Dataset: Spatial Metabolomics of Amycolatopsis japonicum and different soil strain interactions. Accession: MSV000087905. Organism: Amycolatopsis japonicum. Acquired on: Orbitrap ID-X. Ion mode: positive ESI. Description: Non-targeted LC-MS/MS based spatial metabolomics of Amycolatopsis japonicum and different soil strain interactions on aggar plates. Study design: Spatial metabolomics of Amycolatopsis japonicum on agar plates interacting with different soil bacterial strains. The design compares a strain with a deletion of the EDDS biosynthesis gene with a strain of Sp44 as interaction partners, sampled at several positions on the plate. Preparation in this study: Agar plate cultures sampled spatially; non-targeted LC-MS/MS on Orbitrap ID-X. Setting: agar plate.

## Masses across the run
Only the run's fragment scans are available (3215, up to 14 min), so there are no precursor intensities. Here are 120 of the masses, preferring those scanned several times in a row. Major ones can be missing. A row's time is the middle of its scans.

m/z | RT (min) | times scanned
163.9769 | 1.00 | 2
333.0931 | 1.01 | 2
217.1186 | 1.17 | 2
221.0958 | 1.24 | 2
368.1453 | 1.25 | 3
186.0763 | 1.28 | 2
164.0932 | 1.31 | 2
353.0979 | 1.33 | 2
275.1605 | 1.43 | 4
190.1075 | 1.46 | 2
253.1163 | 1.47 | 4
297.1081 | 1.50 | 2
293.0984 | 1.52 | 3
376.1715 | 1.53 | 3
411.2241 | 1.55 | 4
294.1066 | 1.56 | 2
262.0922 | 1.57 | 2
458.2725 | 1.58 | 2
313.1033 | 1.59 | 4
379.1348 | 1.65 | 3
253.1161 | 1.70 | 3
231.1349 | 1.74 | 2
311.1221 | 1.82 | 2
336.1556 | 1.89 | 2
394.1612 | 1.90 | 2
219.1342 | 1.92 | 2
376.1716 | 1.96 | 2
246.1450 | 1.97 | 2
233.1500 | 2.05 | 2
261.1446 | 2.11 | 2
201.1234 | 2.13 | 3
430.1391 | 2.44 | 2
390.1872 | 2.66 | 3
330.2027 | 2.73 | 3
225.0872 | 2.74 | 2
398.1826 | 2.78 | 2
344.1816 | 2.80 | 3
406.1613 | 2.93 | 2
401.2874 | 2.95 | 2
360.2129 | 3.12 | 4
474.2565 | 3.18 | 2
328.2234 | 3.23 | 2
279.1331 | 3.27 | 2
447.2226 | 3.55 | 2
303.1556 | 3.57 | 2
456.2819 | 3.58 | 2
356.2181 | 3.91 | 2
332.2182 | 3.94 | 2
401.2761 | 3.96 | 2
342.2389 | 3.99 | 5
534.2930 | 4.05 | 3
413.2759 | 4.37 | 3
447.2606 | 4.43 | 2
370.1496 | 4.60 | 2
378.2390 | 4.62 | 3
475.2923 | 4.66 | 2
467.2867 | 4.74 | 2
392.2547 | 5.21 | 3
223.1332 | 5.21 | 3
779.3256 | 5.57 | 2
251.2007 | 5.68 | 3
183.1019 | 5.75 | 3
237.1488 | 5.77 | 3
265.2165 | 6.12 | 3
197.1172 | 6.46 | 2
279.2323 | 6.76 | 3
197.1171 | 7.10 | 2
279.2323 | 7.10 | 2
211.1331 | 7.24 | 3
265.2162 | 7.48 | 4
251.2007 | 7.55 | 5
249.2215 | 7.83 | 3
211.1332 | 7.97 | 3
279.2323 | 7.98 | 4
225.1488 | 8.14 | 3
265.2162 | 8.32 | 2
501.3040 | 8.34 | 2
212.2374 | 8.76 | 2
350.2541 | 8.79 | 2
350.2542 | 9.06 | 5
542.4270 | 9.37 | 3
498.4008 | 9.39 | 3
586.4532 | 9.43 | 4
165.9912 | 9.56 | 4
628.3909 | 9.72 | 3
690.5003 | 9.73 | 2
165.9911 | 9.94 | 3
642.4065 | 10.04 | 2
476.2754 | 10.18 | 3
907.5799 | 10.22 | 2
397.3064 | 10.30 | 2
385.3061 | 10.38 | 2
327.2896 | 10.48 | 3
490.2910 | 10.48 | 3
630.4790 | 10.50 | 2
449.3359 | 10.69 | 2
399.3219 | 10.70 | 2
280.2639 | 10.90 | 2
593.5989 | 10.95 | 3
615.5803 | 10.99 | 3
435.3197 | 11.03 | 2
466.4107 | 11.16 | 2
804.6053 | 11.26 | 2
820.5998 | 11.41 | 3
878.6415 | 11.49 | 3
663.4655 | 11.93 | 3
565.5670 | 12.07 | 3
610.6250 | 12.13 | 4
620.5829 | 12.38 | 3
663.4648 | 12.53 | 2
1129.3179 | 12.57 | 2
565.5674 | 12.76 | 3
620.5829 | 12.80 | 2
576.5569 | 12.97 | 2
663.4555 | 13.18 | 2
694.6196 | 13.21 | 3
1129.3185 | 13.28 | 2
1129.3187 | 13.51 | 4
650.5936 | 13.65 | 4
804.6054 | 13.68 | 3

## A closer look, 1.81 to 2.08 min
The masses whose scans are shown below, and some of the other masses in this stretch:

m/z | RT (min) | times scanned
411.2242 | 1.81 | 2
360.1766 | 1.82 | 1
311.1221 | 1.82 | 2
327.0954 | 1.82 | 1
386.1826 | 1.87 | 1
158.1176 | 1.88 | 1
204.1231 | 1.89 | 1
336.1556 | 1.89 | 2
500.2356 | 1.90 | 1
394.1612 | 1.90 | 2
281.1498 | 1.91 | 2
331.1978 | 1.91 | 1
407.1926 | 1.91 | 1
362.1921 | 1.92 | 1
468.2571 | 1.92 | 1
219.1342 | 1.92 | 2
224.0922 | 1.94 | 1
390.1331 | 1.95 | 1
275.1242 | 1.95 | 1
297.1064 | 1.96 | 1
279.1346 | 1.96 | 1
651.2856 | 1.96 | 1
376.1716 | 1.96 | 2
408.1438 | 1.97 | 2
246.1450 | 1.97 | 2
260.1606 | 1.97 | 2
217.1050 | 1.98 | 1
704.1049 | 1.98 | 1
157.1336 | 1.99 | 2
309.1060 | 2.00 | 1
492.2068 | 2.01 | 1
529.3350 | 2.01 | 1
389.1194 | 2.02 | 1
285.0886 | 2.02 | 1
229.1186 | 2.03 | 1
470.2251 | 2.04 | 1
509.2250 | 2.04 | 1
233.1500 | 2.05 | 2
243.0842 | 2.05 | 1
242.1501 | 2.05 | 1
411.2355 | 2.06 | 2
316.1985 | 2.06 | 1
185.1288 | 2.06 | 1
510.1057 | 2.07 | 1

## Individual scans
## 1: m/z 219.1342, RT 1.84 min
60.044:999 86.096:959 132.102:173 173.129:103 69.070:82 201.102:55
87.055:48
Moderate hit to Serylleucine, CC(C)CC(NC(=O)C(N)CO)C(=O)O; C9H18N2O4 as [M+H]+. The formula is firmer than the structure. Belongs to Organic acids and derivatives / Carboxylic acids and derivatives.
Peaks: 60.044 = C2H6NO+; 69.070 = C5H9+; 86.096 = C5H12N+; 87.055 = C3H7N2O+; 132.102 = C6H14NO2+ loss of C3H5NO2; 173.129 = C8H17N2O2+ loss of CH2O2

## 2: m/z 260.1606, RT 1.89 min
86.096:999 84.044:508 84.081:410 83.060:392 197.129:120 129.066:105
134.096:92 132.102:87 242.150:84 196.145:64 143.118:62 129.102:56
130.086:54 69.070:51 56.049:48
C11H22N3O4+; most likely C11H21N3O4 as [M+H]+. No structure assigned. Likely class: Carboxylic acids and derivatives.
Peaks: 56.049 = C3H6N+; 69.070 = C5H9+; 83.060 = C4H7N2+; 84.044 = C4H6NO+; 84.081 = C5H10N+; 86.096 = C5H12N+; 129.066 = C5H9N2O2+; 129.102 = C6H13N2O+; 130.086 = C6H12NO2+; 132.102 = C6H14NO2+; 134.096 = C9H12N+; 143.118 = C7H15N2O+; 196.145 = C10H18N3O+ loss of CH2O2 + H2O; 197.129 = C10H17N2O2+ loss of CH5NO2; 242.150 = C11H20N3O3+ loss of H2O

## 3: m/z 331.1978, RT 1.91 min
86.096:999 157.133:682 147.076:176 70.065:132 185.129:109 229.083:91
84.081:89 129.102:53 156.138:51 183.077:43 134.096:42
C14H27N4O5+; most likely C14H26N4O5 as [M+H]+. No structure assigned.
Peaks: 70.065 = C4H8N+; 84.081 = C5H10N+; 86.096 = C5H12N+; 129.102 = C6H13N2O+; 134.096 = C9H12N+; 147.076 = C5H11N2O3+; 156.138 = C9H18NO+; 157.133 = C8H17N2O+; 183.077 = C8H11N2O3+; 185.129 = C9H17N2O2+; 229.083 = C9H13N2O5+

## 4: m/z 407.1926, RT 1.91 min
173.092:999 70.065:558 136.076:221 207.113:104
C19H27N4O6+; most likely C19H26N4O6 as [M+H]+. No structure assigned. Likely class: Polypeptides.
Ranked candidates for C19H26N4O6 [M+H]+: 0.11 CC(N)C(=O)NC(Cc1ccc(O)cc1)C(=O)N1CCCC1C(=O)NCC(=O)O (in silico); 0.07 CC(NC(=O)C(N)Cc1ccc(O)cc1)C(=O)N1CCCC1C(=O)NCC(=O)O (in silico); 0.82 not listed
Peaks: 70.065 = C4H8N+; 136.076 = C8H10NO+; 173.092 = C7H13N2O3+; 207.113 = C11H15N2O2+

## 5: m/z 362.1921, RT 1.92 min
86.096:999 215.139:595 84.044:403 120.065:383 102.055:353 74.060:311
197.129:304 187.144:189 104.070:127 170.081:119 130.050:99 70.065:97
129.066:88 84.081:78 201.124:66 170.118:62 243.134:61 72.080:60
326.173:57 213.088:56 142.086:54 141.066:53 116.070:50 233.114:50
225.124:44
C15H28N3O7+; most likely C15H27N3O7 as [M+H]+. No structure assigned. Likely class: Polypeptides.
Ranked candidates for C15H27N3O7 [M+H]+: 0.12 Leu-Thr-Glu, CC(C)CC(N)C(=O)NC(C(=O)NC(CCC(=O)O)C(=O)O)C(C)O; 0.09 Ile-Thr-Glu, CCC(C)C(N)C(=O)NC(C(=O)NC(CCC(=O)O)C(=O)O)C(C)O; 0.79 not listed
Peaks: 70.065 = C4H8N+; 72.080 = C4H10N+; 74.060 = C3H8NO+; 84.044 = C4H6NO+; 84.081 = C5H10N+; 86.096 = C5H12N+; 102.055 = C4H8NO2+; 104.070 = C4H10NO2+; 116.070 = C5H10NO2+; 120.065 = C4H10NO3+; 129.066 = C5H9N2O2+; 130.050 = C5H8NO3+; 141.066 = C6H9N2O2+; 142.086 = C7H12NO2+; 170.081 = C8H12NO3+; 170.118 = C9H16NO2+; 187.144 = C9H19N2O2+; 197.129 = C10H17N2O2+; 201.124 = C9H17N2O3+; 213.088 = C9H13N2O4+; 215.139 = C10H19N2O3+; 225.124 = C11H17N2O3+; 233.114 = C9H17N2O5+; 243.134 = C11H19N2O4+

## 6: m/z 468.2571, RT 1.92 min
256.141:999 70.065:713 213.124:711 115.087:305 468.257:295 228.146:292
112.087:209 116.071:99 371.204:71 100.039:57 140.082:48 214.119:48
C20H34N7O6+; most likely C20H33N7O6 as [M+H]+. No structure assigned.
Peaks: 70.065 = C4H8N+; 100.039 = C4H6NO2+; 112.087 = C5H10N3+; 115.087 = C5H11N2O+; 116.071 = C5H10NO2+; 140.082 = C6H10N3O+; 213.124 = C10H17N2O3+; 214.119 = C9H16N3O3+; 228.146 = C9H18N5O2+; 256.141 = C10H18N5O3+; 371.204 = C15H27N6O5+ loss of C5H7NO; 468.257 = C20H34N7O6+ precursor

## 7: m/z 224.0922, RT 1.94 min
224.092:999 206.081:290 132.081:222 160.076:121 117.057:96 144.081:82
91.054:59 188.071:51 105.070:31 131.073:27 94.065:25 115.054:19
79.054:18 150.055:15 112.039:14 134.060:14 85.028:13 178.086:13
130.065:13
C11H14NO4+; most likely C11H13NO4 as [M+H]+. No structure assigned.
Peaks: 79.054 = C6H7+; 85.028 = C4H5O2+; 91.054 = C7H7+; 94.065 = C6H8N+; 105.070 = C8H9+; 112.039 = C5H6NO2+; 115.054 = C9H7+; 117.057 = C8H7N+•; 130.065 = C9H8N+ loss of C2H6O4; 132.081 = C9H10N+ loss of C2H4O4; 134.060 = C8H8NO+ loss of C3H6O3; 144.081 = C10H10N+ loss of CH4O4; 150.055 = C8H8NO2+ loss of C3H6O2; 160.076 = C10H10NO+ loss of CH2O2 + H2O; 178.086 = C10H12NO2+ loss of CH2O2; 188.071 = C11H10NO2+ loss of 2 H2O; 206.081 = C11H12NO3+ loss of H2O; 224.092 = C11H14NO4+ precursor

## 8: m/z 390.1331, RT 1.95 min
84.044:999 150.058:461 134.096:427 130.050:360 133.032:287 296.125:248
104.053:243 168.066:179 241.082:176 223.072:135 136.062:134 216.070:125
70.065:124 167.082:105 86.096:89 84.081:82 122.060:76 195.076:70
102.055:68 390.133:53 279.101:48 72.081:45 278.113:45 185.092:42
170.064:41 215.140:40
Composition C15H24N3O7S+; not identified further. Likely class: Carboxylic acids and derivatives.
Peaks: 70.065 = C4H8N+; 72.081 = C4H10N+; 84.044 = C4H6NO+; 84.081 = C5H10N+; 86.096 = C5H12N+; 102.055 = C4H8NO2+; 104.053 = C4H10NS+; 122.060 = C7H8NO+; 130.050 = C5H8NO3+; 133.032 = C5H9O2S+; 134.096 = C9H12N+; 150.058 = C5H12NO2S+; 167.082 = C8H11N2O2+; 168.066 = C8H10NO3+; 170.064 = C8H12NOS+; 185.092 = C8H13N2O3+; 195.076 = C9H11N2O3+; 215.140 = C10H19N2O3+; 216.070 = C9H14NO3S+; 223.072 = C10H11N2O4+; 241.082 = C10H13N2O5+; 278.113 = C13H16N3O4+; 279.101 = C10H19N2O5S+; 390.133 = C15H24N3O7S+ precursor

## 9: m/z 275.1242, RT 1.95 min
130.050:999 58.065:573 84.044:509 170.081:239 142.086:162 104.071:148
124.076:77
C11H19N2O6+; most likely C11H18N2O6 as [M+H]+. No structure assigned. Likely class: Carboxylic acids and derivatives.
Ranked candidates for C11H18N2O6 [M+H]+: 0.22 CCC(NC(=O)CCC(NC(C)=O)C(=O)O)C(=O)O (in silico); 0.78 not listed
Peaks: 58.065 = C3H8N+; 84.044 = C4H6NO+; 104.071 = C4H10NO2+; 124.076 = C7H10NO+; 130.050 = C5H8NO3+; 142.086 = C7H12NO2+; 170.081 = C8H12NO3+

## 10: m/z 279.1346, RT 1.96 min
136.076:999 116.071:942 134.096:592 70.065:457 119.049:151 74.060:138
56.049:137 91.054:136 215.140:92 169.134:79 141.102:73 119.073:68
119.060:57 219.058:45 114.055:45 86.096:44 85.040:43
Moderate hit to tyrosyl-proline, NC(Cc1ccc(O)cc1)C(=O)N1CCCC1C(=O)O; C14H18N2O4 as [M+H]+. The formula is firmer than the structure. (Carboxylic acids and derivatives).
Peaks: 70.065 = C4H8N+; 91.054 = C7H7+; 114.055 = C5H8NO2+; 116.071 = C5H10NO2+; 119.049 = C8H7O+; 136.076 = C8H10NO+

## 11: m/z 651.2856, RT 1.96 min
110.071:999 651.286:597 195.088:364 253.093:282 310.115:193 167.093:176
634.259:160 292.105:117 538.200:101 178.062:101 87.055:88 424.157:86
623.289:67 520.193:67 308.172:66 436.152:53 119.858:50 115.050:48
Mass differences fit NH3 to 634.259. By mass alone: 167.093 C7H11N4O+, 110.071 C5H8N3+, 87.055 C3H7N2O+. Ranked ion formulas (unconfirmed): C34H43N4O7S+ 0.29.

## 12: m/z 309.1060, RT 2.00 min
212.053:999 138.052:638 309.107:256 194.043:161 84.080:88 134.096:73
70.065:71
C12H18N2NaO6+; most likely C12H18N2O6 as [M+Na]+. No structure assigned. Likely class: Carboxylic acids and derivatives.
Ranked candidates for C12H18N2O6 [M+Na]+: 0.21 CC(=O)NC(CCC(=O)O)C(=O)N1CCCC1C(=O)O (in silico); 0.79 not listed
Peaks: 70.065 = C4H8N+; 84.080 = C5H10N+; 134.096 = C9H12N+; 138.052 = C5H9NNaO2+; 194.043 = C7H9NNaO4+; 212.053 = C7H11NNaO5+ loss of C5H7NO; 309.107 = C12H18N2NaO6+ precursor

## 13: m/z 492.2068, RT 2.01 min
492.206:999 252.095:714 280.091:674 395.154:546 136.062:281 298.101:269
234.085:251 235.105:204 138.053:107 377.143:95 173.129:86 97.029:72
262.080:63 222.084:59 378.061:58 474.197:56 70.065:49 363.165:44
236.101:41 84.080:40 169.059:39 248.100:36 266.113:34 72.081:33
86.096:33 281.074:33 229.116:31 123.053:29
C20H31N5NaO8+; most likely C20H31N5O8 as [M+Na]+. No structure assigned. Likely class: Polypeptides.
Ranked candidates for C20H31N5O8 [M+Na]+: 0.16 CC(=O)NC(CO)C(=O)NC(CCC(N)=O)C(=O)N1CCCC1C(=O)N1CCCC1C(=O)O (in silico); 0.84 not listed
Peaks: 70.065 = C4H8N+; 72.081 = C4H10N+; 84.080 = C5H10N+; 86.096 = C5H12N+; 97.029 = C5H5O2+; 123.053 = C4H8N2NaO+; 136.062 = C5H6N5+; 138.053 = C5H9NNaO2+; 173.129 = C8H17N2O2+; 229.116 = C8H18N2NaO4+; 234.085 = C9H13N3NaO3+; 235.105 = C10H16N2NaO3+; 252.095 = C9H15N3NaO4+; 262.080 = C10H13N3NaO4+; 280.091 = C10H15N3NaO5+; 281.074 = C10H14N2NaO6+; 298.101 = C10H17N3NaO6+; 377.143 = C15H22N4NaO6+; 395.154 = C15H24N4NaO7+ loss of C5H7NO; 474.197 = C20H29N5NaO7+ loss of H2O; 492.206 = C20H31N5NaO8+ precursor

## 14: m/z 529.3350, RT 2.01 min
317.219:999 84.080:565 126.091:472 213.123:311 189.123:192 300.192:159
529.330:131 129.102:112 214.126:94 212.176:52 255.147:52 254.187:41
C24H45N6O7+; most likely C24H44N6O7 as [M+H]+. No structure assigned. Likely class: Carboxylic acids and derivatives.
Peaks: 84.080 = C5H10N+; 126.091 = C7H12NO+; 129.102 = C6H13N2O+; 189.123 = C8H17N2O3+; 212.176 = C11H22N3O+; 213.123 = C10H17N2O3+; 254.187 = C13H24N3O2+; 300.192 = C14H26N3O4+; 317.219 = C14H29N4O4+; 529.330 = C24H45N6O7+ precursor

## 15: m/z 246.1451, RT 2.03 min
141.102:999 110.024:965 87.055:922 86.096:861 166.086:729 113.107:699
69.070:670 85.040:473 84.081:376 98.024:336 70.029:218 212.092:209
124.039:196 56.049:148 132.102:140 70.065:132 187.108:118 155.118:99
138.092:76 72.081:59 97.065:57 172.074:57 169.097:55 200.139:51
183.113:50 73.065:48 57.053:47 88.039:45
C10H20N3O4+; most likely C10H19N3O4 as [M+H]+. No structure assigned. Likely class: Carboxylic acids and derivatives.
Peaks: 56.049 = C3H6N+; 69.070 = C5H9+; 70.029 = C3H4NO+; 70.065 = C4H8N+; 72.081 = C4H10N+; 73.065 = C4H9O+; 84.081 = C5H10N+; 85.040 = C3H5N2O+; 86.096 = C5H12N+; 87.055 = C3H7N2O+; 88.039 = C3H6NO2+; 97.065 = C6H9O+; 98.024 = C4H4NO2+; 110.024 = C5H4NO2+; 113.107 = C6H13N2+; 124.039 = C6H6NO2+; 132.102 = C6H14NO2+; 138.092 = C8H12NO+; 141.102 = C7H13N2O+; 155.118 = C8H15N2O+ loss of C2H5NO3; 166.086 = C9H12NO2+; 169.097 = C8H13N2O2+ loss of C2H7NO2; 183.113 = C9H15N2O2+ loss of CH5NO2; 187.108 = C8H15N2O3+ loss of C2H5NO; 200.139 = C9H18N3O2+ loss of CH2O2

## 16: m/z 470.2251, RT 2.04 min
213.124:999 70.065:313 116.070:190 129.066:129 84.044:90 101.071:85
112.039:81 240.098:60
Appears at about the same time as scan 13, and the two masses fit one molecule, C20H31N5O8, as [M+Na]+ there and [M+H]+ here. So this ion is probably C20H32N5O8+.
Peaks: 70.065 = C4H8N+; 84.044 = C4H6NO+; 101.071 = C4H9N2O+; 112.039 = C5H6NO2+; 116.070 = C5H10NO2+; 129.066 = C5H9N2O2+; 213.124 = C10H17N2O3+; 240.098 = C10H14N3O4+

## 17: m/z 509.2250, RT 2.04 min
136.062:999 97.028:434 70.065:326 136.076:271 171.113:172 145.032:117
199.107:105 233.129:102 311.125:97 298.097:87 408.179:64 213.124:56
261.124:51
C23H33N4O9+; most likely C23H32N4O9 as [M+H]+. No structure assigned. Likely class: Polypeptides. This scan alone may not settle the call.
Ranked candidates for C23H32N4O9 [M+H]+: 0.16 CC(O)C(N)C(=O)N1CCCC1C(=O)NC(Cc1ccc(O)cc1)C(=O)NC(CCC(=O)O)C(=O)O (in silico); 0.84 not listed
Peaks: 70.065 = C4H8N+; 97.028 = C5H5O2+; 136.076 = C8H10NO+; 171.113 = C8H15N2O2+; 199.107 = C9H15N2O3+; 233.129 = C13H17N2O2+; 261.124 = C14H17N2O3+

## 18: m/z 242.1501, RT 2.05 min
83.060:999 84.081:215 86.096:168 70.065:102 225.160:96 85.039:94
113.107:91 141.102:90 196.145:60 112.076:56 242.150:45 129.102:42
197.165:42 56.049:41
Comes out with scan 2, and the two masses fit one molecule, C11H21N3O4, as [M+H]+ there and [M+H-H2O]+ here. That would make the ion C11H20N3O3+.
Ranked candidates for C11H19N3O3 [M+H]+: 0.10 CC(C)CC(NC(=O)C1CCC(N)=N1)C(=O)O (in silico); 0.09 CCC(C)C(NC(=O)C1CCC(N)=N1)C(=O)O (in silico); 0.81 not listed
Peaks: 56.049 = C3H6N+; 70.065 = C4H8N+; 83.060 = C4H7N2+; 84.081 = C5H10N+; 85.039 = C3H5N2O+; 86.096 = C5H12N+; 112.076 = C6H10NO+; 113.107 = C6H13N2+; 129.102 = C6H13N2O+; 141.102 = C7H13N2O+; 196.145 = C10H18N3O+ loss of CH2O2; 242.150 = C11H20N3O3+ precursor

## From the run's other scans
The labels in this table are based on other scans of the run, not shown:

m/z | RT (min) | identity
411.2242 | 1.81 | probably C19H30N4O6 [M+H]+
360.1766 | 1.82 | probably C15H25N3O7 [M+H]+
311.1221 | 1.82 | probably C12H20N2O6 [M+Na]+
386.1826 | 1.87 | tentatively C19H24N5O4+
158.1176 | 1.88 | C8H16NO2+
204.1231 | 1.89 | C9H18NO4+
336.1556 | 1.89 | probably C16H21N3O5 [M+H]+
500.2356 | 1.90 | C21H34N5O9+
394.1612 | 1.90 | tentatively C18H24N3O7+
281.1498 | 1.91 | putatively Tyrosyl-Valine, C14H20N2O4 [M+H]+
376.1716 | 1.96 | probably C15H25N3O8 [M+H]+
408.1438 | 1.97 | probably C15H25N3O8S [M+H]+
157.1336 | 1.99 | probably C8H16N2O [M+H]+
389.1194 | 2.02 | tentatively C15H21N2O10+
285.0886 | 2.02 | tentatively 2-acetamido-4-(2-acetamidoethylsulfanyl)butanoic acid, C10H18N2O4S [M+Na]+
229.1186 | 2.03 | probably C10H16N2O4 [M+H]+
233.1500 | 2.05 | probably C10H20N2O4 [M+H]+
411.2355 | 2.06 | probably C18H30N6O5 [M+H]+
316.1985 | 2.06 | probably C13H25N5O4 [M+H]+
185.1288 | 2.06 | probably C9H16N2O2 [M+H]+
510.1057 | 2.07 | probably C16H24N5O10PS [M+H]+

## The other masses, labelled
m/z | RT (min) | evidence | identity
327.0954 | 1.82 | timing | probably [M+K]+ of the molecule that gives 311.1221 (C12H20N2O6)
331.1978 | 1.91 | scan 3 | probably C14H26N4O5 [M+H]+
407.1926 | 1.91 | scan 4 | probably C19H26N4O6 [M+H]+
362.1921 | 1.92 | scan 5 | probably C15H27N3O7 [M+H]+
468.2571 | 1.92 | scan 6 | probably C20H33N7O6 [M+H]+
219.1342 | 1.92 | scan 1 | tentatively Serylleucine or an isomer, C9H18N2O4 [M+H]+
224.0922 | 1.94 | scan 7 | probably C11H13NO4 [M+H]+
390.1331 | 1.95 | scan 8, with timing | probably [M+H-H2O]+ of the molecule that gives 408.1438 (C15H25N3O8S)
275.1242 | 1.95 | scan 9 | probably C11H18N2O6 [M+H]+
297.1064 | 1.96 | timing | probably [M+Na]+ of the molecule that gives 275.1242 (C11H18N2O6)
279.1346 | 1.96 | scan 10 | tentatively tyrosyl-proline or an isomer, C14H18N2O4 [M+H]+
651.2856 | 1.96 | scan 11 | unknown
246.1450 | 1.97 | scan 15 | probably C10H19N3O4 [M+H]+
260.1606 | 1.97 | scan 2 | probably C11H21N3O4 [M+H]+
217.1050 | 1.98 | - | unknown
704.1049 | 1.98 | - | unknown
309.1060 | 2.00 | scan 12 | probably C12H18N2O6 [M+Na]+
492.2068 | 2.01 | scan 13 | probably C20H31N5O8 [M+Na]+
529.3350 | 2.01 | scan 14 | probably C24H44N6O7 [M+H]+
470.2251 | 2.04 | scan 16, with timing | probably [M+H]+ of the molecule that gives 492.2068 (C20H31N5O8)
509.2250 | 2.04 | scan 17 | probably C23H32N4O9 [M+H]+
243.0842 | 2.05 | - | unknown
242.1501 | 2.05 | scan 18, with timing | probably [M+H-H2O]+ of the molecule that gives 260.1606 (C11H21N3O4)

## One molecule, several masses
- At 1.82 min, 2 masses probably come from one molecule, C12H20N2O6: 311.1221 [M+Na]+ and 327.0954 [M+K]+.
- At 1.95 min, 2 masses probably come from one molecule, C11H18N2O6: 275.1242 [M+H]+ and 297.1064 [M+Na]+.
- At 1.97 min, 2 masses probably come from one molecule, C15H25N3O8S: 408.1438 [M+H]+ and 390.1331 [M+H-H2O]+.
- At 1.97 min, 2 masses probably come from one molecule, C11H21N3O4: 260.1606 [M+H]+ and 242.1501 [M+H-H2O]+.
- At 2.01 min, 2 masses probably come from one molecule, C20H31N5O8: 492.2068 [M+Na]+ and 470.2251 [M+H]+.